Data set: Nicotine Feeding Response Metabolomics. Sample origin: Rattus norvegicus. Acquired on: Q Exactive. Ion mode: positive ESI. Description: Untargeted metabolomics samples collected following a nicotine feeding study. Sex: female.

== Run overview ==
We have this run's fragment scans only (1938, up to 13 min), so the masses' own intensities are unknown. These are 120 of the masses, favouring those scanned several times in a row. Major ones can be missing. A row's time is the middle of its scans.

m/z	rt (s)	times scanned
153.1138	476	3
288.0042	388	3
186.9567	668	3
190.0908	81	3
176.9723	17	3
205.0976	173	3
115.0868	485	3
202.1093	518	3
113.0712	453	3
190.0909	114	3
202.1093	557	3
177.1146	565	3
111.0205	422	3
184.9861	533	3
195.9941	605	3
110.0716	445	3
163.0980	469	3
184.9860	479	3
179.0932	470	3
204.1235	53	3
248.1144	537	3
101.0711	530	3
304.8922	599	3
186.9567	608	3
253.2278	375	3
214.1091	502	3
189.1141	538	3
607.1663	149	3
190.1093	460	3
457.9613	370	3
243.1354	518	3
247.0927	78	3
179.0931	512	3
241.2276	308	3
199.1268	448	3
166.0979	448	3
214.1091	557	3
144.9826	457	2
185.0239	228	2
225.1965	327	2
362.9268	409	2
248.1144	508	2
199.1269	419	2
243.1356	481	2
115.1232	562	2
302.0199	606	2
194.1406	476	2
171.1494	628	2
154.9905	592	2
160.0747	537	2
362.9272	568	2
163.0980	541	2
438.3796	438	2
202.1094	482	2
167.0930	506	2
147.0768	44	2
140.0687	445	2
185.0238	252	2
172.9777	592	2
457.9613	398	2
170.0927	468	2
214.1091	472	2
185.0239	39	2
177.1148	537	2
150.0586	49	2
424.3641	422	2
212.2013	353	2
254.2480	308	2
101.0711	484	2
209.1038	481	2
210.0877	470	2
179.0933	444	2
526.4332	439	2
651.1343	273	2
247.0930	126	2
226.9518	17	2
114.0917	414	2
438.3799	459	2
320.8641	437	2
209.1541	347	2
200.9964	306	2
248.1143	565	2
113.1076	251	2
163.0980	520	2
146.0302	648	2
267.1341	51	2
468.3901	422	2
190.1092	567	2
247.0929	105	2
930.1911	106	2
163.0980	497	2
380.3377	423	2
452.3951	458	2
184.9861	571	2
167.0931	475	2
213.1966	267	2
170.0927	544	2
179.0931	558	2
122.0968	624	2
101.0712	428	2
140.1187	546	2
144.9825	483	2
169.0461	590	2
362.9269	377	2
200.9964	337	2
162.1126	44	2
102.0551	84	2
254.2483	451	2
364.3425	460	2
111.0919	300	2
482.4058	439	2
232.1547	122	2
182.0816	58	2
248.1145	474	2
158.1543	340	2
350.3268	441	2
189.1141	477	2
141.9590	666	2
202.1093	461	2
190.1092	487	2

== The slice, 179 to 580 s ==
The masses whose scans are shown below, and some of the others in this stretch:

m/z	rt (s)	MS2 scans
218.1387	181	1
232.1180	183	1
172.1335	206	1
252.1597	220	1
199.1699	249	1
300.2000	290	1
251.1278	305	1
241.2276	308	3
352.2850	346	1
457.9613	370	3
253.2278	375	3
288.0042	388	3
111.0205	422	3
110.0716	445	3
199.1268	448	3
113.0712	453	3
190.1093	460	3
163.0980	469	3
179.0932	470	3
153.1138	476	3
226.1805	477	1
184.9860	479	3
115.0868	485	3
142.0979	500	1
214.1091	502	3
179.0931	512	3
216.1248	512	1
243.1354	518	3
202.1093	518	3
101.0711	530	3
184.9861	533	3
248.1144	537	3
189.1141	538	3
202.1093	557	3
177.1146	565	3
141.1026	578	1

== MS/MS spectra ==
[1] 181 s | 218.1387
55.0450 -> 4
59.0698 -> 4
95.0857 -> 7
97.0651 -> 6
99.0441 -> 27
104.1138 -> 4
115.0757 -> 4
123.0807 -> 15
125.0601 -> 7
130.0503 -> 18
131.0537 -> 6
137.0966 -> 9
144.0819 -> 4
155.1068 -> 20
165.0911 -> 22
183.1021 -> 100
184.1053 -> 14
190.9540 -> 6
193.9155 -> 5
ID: C10H20NO4+; most likely C10H16O4 as [M+NH4]+. No structure assigned.
Possible structures for C10H16O4 [M+NH4]+ (probability): 6,9-dioxo-decanoic acid, CC(=O)CCC(=O)CCCCC(=O)O: 0.44; none of these: 0.56
Peak assignments: m/z 183.1021 C10H15O3+ (H2O + NH3 lost); m/z 165.0911 C10H13O2+ (2 H2O + NH3 lost); m/z 155.1068 C9H15O2+ (CH5NO2 lost); m/z 137.0966 C9H13O+; m/z 125.0601 C7H9O2+; m/z 123.0807 C8H11O+; m/z 115.0757 C6H11O2+; m/z 99.0441 C5H7O2+; m/z 97.0651 C6H9O+; m/z 95.0857 C7H11+

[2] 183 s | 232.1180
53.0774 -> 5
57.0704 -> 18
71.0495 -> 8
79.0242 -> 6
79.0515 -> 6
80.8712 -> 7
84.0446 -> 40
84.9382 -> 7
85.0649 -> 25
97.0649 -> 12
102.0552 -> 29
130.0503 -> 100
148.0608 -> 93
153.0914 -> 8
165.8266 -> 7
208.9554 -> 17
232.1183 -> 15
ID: C10H18NO5+; most likely C10H17NO5 as [M+H]+. No structure assigned. Likely class: Carboxylic acids and derivatives.
Possible structures for C10H17NO5 [M+H]+ (probability): CC(C)CC(=O)NC(CCC(=O)O)C(=O)O: 0.32; Glu-C5:0, CCCCC(=O)NC(CCC(=O)O)C(=O)O (in silico): 0.03; none of these: 0.65
Peak assignments: m/z 232.1183 C10H18NO5+ precursor; m/z 153.0914 C9H13O2+ (CH5NO3 lost); m/z 148.0608 C5H10NO4+ (C5H8O lost); m/z 130.0503 C5H8NO3+; m/z 102.0552 C4H8NO2+; m/z 97.0649 C6H9O+; m/z 85.0649 C5H9O+; m/z 84.0446 C4H6NO+; m/z 71.0495 C4H7O+; m/z 57.0704 C4H9+

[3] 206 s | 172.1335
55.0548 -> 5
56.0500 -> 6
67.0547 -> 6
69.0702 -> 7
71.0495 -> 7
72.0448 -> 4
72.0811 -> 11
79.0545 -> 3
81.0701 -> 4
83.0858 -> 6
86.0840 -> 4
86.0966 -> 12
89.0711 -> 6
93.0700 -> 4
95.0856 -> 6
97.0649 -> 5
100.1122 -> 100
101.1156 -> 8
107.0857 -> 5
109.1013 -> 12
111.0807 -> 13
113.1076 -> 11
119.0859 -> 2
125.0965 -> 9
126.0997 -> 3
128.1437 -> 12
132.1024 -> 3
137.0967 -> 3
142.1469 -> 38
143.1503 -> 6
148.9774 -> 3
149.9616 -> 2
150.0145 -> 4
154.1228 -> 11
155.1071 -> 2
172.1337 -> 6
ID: The ion is C9H18NO2+.
Peak assignments: m/z 172.1337 C9H18NO2+ precursor; m/z 154.1228 C9H16NO+ (H2O lost); m/z 125.0965 C8H13O+ (CH5NO lost); m/z 111.0807 C7H11O+ (C2H7NO lost); m/z 109.1013 C8H13+ (CH5NO2 lost); m/z 107.0857 C8H11+; m/z 97.0649 C6H9O+ (C3H9NO lost); m/z 95.0856 C7H11+ (C2H7NO2 lost); m/z 83.0858 C6H11+ (C3H7NO2 lost); m/z 71.0495 C4H7O+; m/z 69.0702 C5H9+; m/z 67.0547 C5H7+; m/z 55.0548 C4H7+

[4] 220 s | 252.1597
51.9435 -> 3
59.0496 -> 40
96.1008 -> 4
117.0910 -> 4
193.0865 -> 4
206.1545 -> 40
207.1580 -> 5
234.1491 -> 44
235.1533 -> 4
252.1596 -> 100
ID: C14H22NO3+; most likely C14H21NO3 as [M+H]+. No structure assigned.
Possible structures for C14H21NO3 [M+H]+ (probability): CC(C)CC(NCCc1ccc(O)cc1)C(=O)O: 0.10; 8-(5-hydroxy-6-methyl-2-pyridinyl)octanoic acid, Cc1nc(CCCCCCCC(=O)O)ccc1O: 0.06; 2-[(2-hydroxy-2-phenylethyl)amino]-4-methylpentanoic acid, CC(C)CC(NCC(O)c1ccccc1)C(=O)O: 0.05; none of these: 0.79
Peak assignments: m/z 252.1596 C14H22NO3+ precursor; m/z 234.1491 C14H20NO2+ (H2O lost); m/z 206.1545 C13H20NO+ (CH2O2 lost); m/z 193.0865 C11H13O3+ (C3H9N lost); m/z 117.0910 C6H13O2+; m/z 59.0496 C3H7O+

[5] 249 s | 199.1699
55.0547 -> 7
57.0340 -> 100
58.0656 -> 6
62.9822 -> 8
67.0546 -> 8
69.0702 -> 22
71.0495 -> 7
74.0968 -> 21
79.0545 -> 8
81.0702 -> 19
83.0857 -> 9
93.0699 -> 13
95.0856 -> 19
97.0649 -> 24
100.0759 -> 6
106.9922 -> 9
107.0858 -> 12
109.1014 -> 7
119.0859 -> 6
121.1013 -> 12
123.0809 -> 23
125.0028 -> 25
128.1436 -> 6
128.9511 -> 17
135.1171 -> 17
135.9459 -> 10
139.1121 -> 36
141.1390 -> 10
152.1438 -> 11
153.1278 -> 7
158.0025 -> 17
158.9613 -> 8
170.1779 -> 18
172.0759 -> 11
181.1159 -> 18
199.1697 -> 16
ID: C12H23O2+; most likely C12H22O2 as [M+H]+. No structure assigned.
Peak assignments: m/z 199.1697 C12H23O2+ precursor; m/z 153.1278 C10H17O+ (C2H6O lost); m/z 139.1121 C9H15O+ (C3H8O lost); m/z 135.1171 C10H15+; m/z 121.1013 C9H13+; m/z 119.0859 C9H11+; m/z 109.1014 C8H13+ (C4H10O2 lost); m/z 107.0858 C8H11+; m/z 97.0649 C6H9O+; m/z 95.0856 C7H11+; m/z 93.0699 C7H9+; m/z 83.0857 C6H11+; m/z 81.0702 C6H9+; m/z 79.0545 C6H7+; m/z 71.0495 C4H7O+; m/z 69.0702 C5H9+; m/z 67.0546 C5H7+; m/z 57.0340 C3H5O+; m/z 55.0547 C4H7+

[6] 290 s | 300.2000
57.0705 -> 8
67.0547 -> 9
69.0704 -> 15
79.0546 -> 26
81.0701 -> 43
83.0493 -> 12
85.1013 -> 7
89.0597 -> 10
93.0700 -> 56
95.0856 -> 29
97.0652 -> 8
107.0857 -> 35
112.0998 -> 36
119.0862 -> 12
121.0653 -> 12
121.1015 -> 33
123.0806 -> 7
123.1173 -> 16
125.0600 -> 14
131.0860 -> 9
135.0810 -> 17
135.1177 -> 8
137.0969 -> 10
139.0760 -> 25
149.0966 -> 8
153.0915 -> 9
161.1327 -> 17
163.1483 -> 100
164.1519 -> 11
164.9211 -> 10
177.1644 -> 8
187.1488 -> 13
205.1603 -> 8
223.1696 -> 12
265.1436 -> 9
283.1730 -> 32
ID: The ion is C16H30NO2S+.
Peak assignments: m/z 283.1730 C16H27O2S+ (NH3 lost); m/z 223.1696 C14H23O2+ (C2H7NS lost); m/z 187.1488 C14H19+; m/z 177.1644 C13H21+; m/z 163.1483 C12H19+; m/z 161.1327 C12H17+; m/z 153.0915 C9H13O2+; m/z 149.0966 C10H13O+; m/z 139.0760 C8H11O2+; m/z 137.0969 C9H13O+; m/z 135.1177 C10H15+; m/z 135.0810 C9H11O+; m/z 131.0860 C10H11+; m/z 125.0600 C7H9O2+; m/z 123.1173 C9H15+; m/z 123.0806 C8H11O+; m/z 121.1015 C9H13+; m/z 121.0653 C8H9O+; m/z 119.0862 C9H11+; m/z 107.0857 C8H11+; m/z 97.0652 C6H9O+; m/z 95.0856 C7H11+; m/z 93.0700 C7H9+; m/z 85.1013 C6H13+; m/z 83.0493 C5H7O+; m/z 81.0701 C6H9+; m/z 79.0546 C6H7+; m/z 69.0704 C5H9+; m/z 67.0547 C5H7+; m/z 57.0705 C4H9+

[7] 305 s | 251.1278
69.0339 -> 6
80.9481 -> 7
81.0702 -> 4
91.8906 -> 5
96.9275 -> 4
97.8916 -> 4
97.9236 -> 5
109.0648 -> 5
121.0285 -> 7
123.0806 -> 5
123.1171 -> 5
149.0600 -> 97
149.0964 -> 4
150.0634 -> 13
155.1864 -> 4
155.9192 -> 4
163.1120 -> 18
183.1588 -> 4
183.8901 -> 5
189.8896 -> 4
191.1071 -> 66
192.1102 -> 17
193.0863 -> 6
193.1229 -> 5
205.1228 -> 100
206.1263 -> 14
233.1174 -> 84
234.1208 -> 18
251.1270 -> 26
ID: C14H19O4+; most likely C14H18O4 as [M+H]+. No structure assigned.
Peak assignments: m/z 251.1270 C14H19O4+ precursor; m/z 233.1174 C14H17O3+ (H2O lost); m/z 205.1228 C13H17O2+ (CH2O2 lost); m/z 193.1229 C12H17O2+ (C2H2O2 lost); m/z 193.0863 C11H13O3+ (C3H6O lost); m/z 191.1071 C12H15O2+ (C2H4O2 lost); m/z 163.1120 C11H15O+ (C3H4O3 lost); m/z 149.0600 C9H9O2+; m/z 123.1171 C9H15+; m/z 123.0806 C8H11O+; m/z 121.0285 C7H5O2+; m/z 109.0648 C7H9O+; m/z 81.0702 C6H9+; m/z 69.0339 C4H5O+

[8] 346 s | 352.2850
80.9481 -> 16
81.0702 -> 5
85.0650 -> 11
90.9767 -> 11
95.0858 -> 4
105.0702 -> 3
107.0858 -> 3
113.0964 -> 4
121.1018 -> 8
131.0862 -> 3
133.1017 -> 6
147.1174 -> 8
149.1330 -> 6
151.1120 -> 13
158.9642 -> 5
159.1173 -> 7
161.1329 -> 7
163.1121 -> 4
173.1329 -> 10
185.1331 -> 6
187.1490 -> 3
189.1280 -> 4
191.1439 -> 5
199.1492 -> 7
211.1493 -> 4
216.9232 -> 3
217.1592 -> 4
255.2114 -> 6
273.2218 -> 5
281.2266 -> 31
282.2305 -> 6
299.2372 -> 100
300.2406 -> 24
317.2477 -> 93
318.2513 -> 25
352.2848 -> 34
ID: The ion is C21H38NO3+. Likely class: Steroids and steroid derivatives.
Peak assignments: m/z 352.2848 C21H38NO3+ precursor; m/z 317.2477 C21H33O2+ (H2O + NH3 lost); m/z 299.2372 C21H31O+ (2 H2O + NH3 lost); m/z 281.2266 C21H29+; m/z 273.2218 C19H29O+; m/z 255.2114 C19H27+; m/z 191.1439 C13H19O+; m/z 185.1331 C14H17+; m/z 173.1329 C13H17+; m/z 161.1329 C12H17+; m/z 159.1173 C12H15+; m/z 151.1120 C10H15O+; m/z 149.1330 C11H17+; m/z 147.1174 C11H15+; m/z 133.1017 C10H13+; m/z 121.1018 C9H13+; m/z 85.0650 C5H9O+; m/z 81.0702 C6H9+

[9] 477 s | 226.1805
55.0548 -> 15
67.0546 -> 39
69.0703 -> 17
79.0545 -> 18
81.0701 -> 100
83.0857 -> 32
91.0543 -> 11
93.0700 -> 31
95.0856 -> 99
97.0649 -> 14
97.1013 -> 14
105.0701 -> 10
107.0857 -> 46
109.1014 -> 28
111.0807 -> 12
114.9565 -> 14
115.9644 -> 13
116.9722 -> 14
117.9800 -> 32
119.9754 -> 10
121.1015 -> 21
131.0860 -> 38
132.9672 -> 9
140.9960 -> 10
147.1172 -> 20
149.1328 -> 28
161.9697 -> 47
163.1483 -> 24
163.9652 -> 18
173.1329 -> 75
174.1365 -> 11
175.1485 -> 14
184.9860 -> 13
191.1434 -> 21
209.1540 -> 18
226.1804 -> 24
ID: The ion is C13H24NO2+.
Peak assignments: m/z 226.1804 C13H24NO2+ precursor; m/z 209.1540 C13H21O2+ (NH3 lost); m/z 191.1434 C13H19O+ (H2O + NH3 lost); m/z 173.1329 C13H17+ (2 H2O + NH3 lost); m/z 163.1483 C12H19+ (CH5NO2 lost); m/z 149.1328 C11H17+ (C2H7NO2 lost); m/z 147.1172 C11H15+; m/z 131.0860 C10H11+; m/z 121.1015 C9H13+; m/z 111.0807 C7H11O+; m/z 109.1014 C8H13+; m/z 107.0857 C8H11+; m/z 105.0701 C8H9+; m/z 97.1013 C7H13+; m/z 97.0649 C6H9O+; m/z 95.0856 C7H11+; m/z 93.0700 C7H9+; m/z 91.0543 C7H7+; m/z 83.0857 C6H11+; m/z 81.0701 C6H9+; m/z 79.0545 C6H7+; m/z 69.0703 C5H9+; m/z 67.0546 C5H7+; m/z 55.0548 C4H7+

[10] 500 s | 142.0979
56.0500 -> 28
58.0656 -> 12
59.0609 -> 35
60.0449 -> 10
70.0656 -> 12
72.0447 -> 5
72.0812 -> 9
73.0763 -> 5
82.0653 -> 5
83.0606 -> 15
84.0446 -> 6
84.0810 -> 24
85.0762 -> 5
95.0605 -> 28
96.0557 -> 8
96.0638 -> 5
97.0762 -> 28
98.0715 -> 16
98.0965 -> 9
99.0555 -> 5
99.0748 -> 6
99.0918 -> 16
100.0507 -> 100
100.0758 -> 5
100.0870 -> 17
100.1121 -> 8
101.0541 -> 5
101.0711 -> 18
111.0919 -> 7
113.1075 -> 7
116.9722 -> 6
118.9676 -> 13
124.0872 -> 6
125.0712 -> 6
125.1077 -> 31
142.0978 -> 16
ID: The ion is C6H12N3O+.
Peak assignments: m/z 142.0978 C6H12N3O+ precursor; m/z 125.0712 C6H9N2O+ (NH3 lost); m/z 124.0872 C6H10N3+ (H2O lost); m/z 101.0711 C4H9N2O+ (C2H3N lost); m/z 100.0870 C4H10N3+ (C2H2O lost); m/z 100.0758 C5H10NO+ (CH2N2 lost); m/z 100.0507 C3H6N3O+ (C3H6 lost); m/z 99.0918 C5H11N2+ (HNCO lost); m/z 99.0555 C4H7N2O+ (C2H5N lost); m/z 98.0715 C4H8N3+ (C2H4O lost); m/z 97.0762 C5H9N2+ (CH3NO lost); m/z 96.0557 C4H6N3+ (C2H6O lost); m/z 95.0605 C5H7N2+ (CH5NO lost); m/z 85.0762 C4H9N2+ (C2H3NO lost); m/z 84.0810 C5H10N+ (CH2N2O lost); m/z 84.0446 C4H6NO+ (C2H6N2 lost); m/z 83.0606 C4H7N2+ (C2H5NO lost); m/z 82.0653 C5H8N+ (CH4N2O lost); m/z 73.0763 C3H9N2+ (C3H3NO lost); m/z 72.0812 C4H10N+ (C2H2N2O lost); m/z 72.0447 C3H6NO+ (C3H6N2 lost); m/z 70.0656 C4H8N+ (C2H4N2O lost); m/z 60.0449 C2H6NO+ (C4H6N2 lost); m/z 59.0609 C2H7N2+ (C4H5NO lost); m/z 58.0656 C3H8N+ (C3H4N2O lost); m/z 56.0500 C3H6N+ (C3H6N2O lost)

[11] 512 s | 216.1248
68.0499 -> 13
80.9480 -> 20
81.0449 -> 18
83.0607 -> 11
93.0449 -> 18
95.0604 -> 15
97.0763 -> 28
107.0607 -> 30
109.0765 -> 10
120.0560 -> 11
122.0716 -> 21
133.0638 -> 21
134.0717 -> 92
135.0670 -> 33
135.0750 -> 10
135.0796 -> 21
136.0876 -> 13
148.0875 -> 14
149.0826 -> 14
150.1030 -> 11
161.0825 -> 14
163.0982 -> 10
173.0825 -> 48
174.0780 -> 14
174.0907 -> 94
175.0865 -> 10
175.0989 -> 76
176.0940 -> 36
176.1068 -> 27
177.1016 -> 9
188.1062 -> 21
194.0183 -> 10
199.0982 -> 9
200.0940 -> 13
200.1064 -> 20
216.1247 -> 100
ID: Ion formula probably C11H14N5+.
Peak assignments: m/z 216.1247 C11H14N5+ precursor; m/z 200.1064 C11H12N4+•; m/z 200.0940 C10H10N5+ (CH4 lost); m/z 199.0982 C11H11N4+ (NH3 lost); m/z 188.1062 C10H12N4+•; m/z 176.1068 C9H12N4+•; m/z 176.0940 C8H10N5+ (C3H4 lost); m/z 175.0989 C9H11N4+ (C2H3N lost); m/z 174.0907 C9H10N4+•; m/z 174.0780 C8H8N5+ (C3H6 lost); m/z 173.0825 C9H9N4+ (C2H5N lost); m/z 163.0982 C8H11N4+ (C3H3N lost); m/z 161.0825 C8H9N4+ (C3H5N lost); m/z 150.1030 C8H12N3+ (C3H2N2 lost); m/z 149.0826 C7H9N4+ (C4H5N lost); m/z 148.0875 C8H10N3+ (C3H4N2 lost); m/z 136.0876 C7H10N3+ (C4H4N2 lost); m/z 135.0796 C7H9N3+•; m/z 135.0670 C6H7N4+ (C5H7N lost); m/z 134.0717 C7H8N3+ (C4H6N2 lost); m/z 133.0638 C7H7N3+•; m/z 122.0716 C6H8N3+ (C5H6N2 lost); m/z 120.0560 C6H6N3+ (C5H8N2 lost); m/z 109.0765 C6H9N2+; m/z 107.0607 C6H7N2+; m/z 97.0763 C5H9N2+; m/z 95.0604 C5H7N2+; m/z 93.0449 C5H5N2+; m/z 83.0607 C4H7N2+; m/z 81.0449 C4H5N2+; m/z 68.0499 C4H6N+

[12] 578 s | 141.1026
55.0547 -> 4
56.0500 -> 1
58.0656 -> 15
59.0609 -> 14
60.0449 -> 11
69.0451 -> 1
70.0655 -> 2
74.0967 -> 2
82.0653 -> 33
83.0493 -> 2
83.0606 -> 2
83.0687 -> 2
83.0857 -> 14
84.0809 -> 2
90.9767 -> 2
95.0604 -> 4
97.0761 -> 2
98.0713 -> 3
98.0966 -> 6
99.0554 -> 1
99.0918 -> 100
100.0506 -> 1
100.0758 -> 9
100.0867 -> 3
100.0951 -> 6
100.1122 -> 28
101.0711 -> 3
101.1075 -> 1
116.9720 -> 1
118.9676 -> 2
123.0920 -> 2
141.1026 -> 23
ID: The ion is C7H13N2O+.
Peak assignments: m/z 141.1026 C7H13N2O+ precursor; m/z 100.0758 C5H10NO+ (C2H3N lost); m/z 99.0918 C5H11N2+ (C2H2O lost); m/z 98.0966 C6H12N+ (HNCO lost); m/z 83.0857 C6H11+ (CH2N2O lost); m/z 82.0653 C5H8N+ (C2H5NO lost); m/z 60.0449 C2H6NO+ (C5H7N lost); m/z 59.0609 C2H7N2+ (C5H6O lost); m/z 58.0656 C3H8N+ (C4H5NO lost)

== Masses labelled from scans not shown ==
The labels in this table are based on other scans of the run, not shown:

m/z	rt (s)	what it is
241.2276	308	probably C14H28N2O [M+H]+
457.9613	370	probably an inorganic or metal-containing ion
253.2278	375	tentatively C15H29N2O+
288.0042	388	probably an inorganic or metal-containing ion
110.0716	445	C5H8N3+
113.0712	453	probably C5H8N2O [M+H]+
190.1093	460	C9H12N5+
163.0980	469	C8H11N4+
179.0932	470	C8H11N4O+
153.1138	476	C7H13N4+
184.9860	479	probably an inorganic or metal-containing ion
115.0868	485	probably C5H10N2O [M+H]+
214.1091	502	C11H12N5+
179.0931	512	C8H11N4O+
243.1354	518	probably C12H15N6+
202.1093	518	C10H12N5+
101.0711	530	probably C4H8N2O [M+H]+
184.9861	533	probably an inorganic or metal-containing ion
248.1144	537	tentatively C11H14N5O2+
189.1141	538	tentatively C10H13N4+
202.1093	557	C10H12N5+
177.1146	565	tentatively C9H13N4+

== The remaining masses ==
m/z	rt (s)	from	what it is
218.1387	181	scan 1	probably C10H16O4 [M+NH4]+
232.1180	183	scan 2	probably C10H17NO5 [M+H]+
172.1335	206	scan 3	C9H18NO2+
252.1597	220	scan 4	probably C14H21NO3 [M+H]+
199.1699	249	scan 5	probably C12H22O2 [M+H]+
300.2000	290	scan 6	C16H30NO2S+
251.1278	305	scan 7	probably C14H18O4 [M+H]+
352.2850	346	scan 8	C21H38NO3+
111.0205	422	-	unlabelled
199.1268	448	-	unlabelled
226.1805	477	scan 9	C13H24NO2+
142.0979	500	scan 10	C6H12N3O+
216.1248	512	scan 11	tentatively C11H14N5+
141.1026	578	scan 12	C7H13N2O+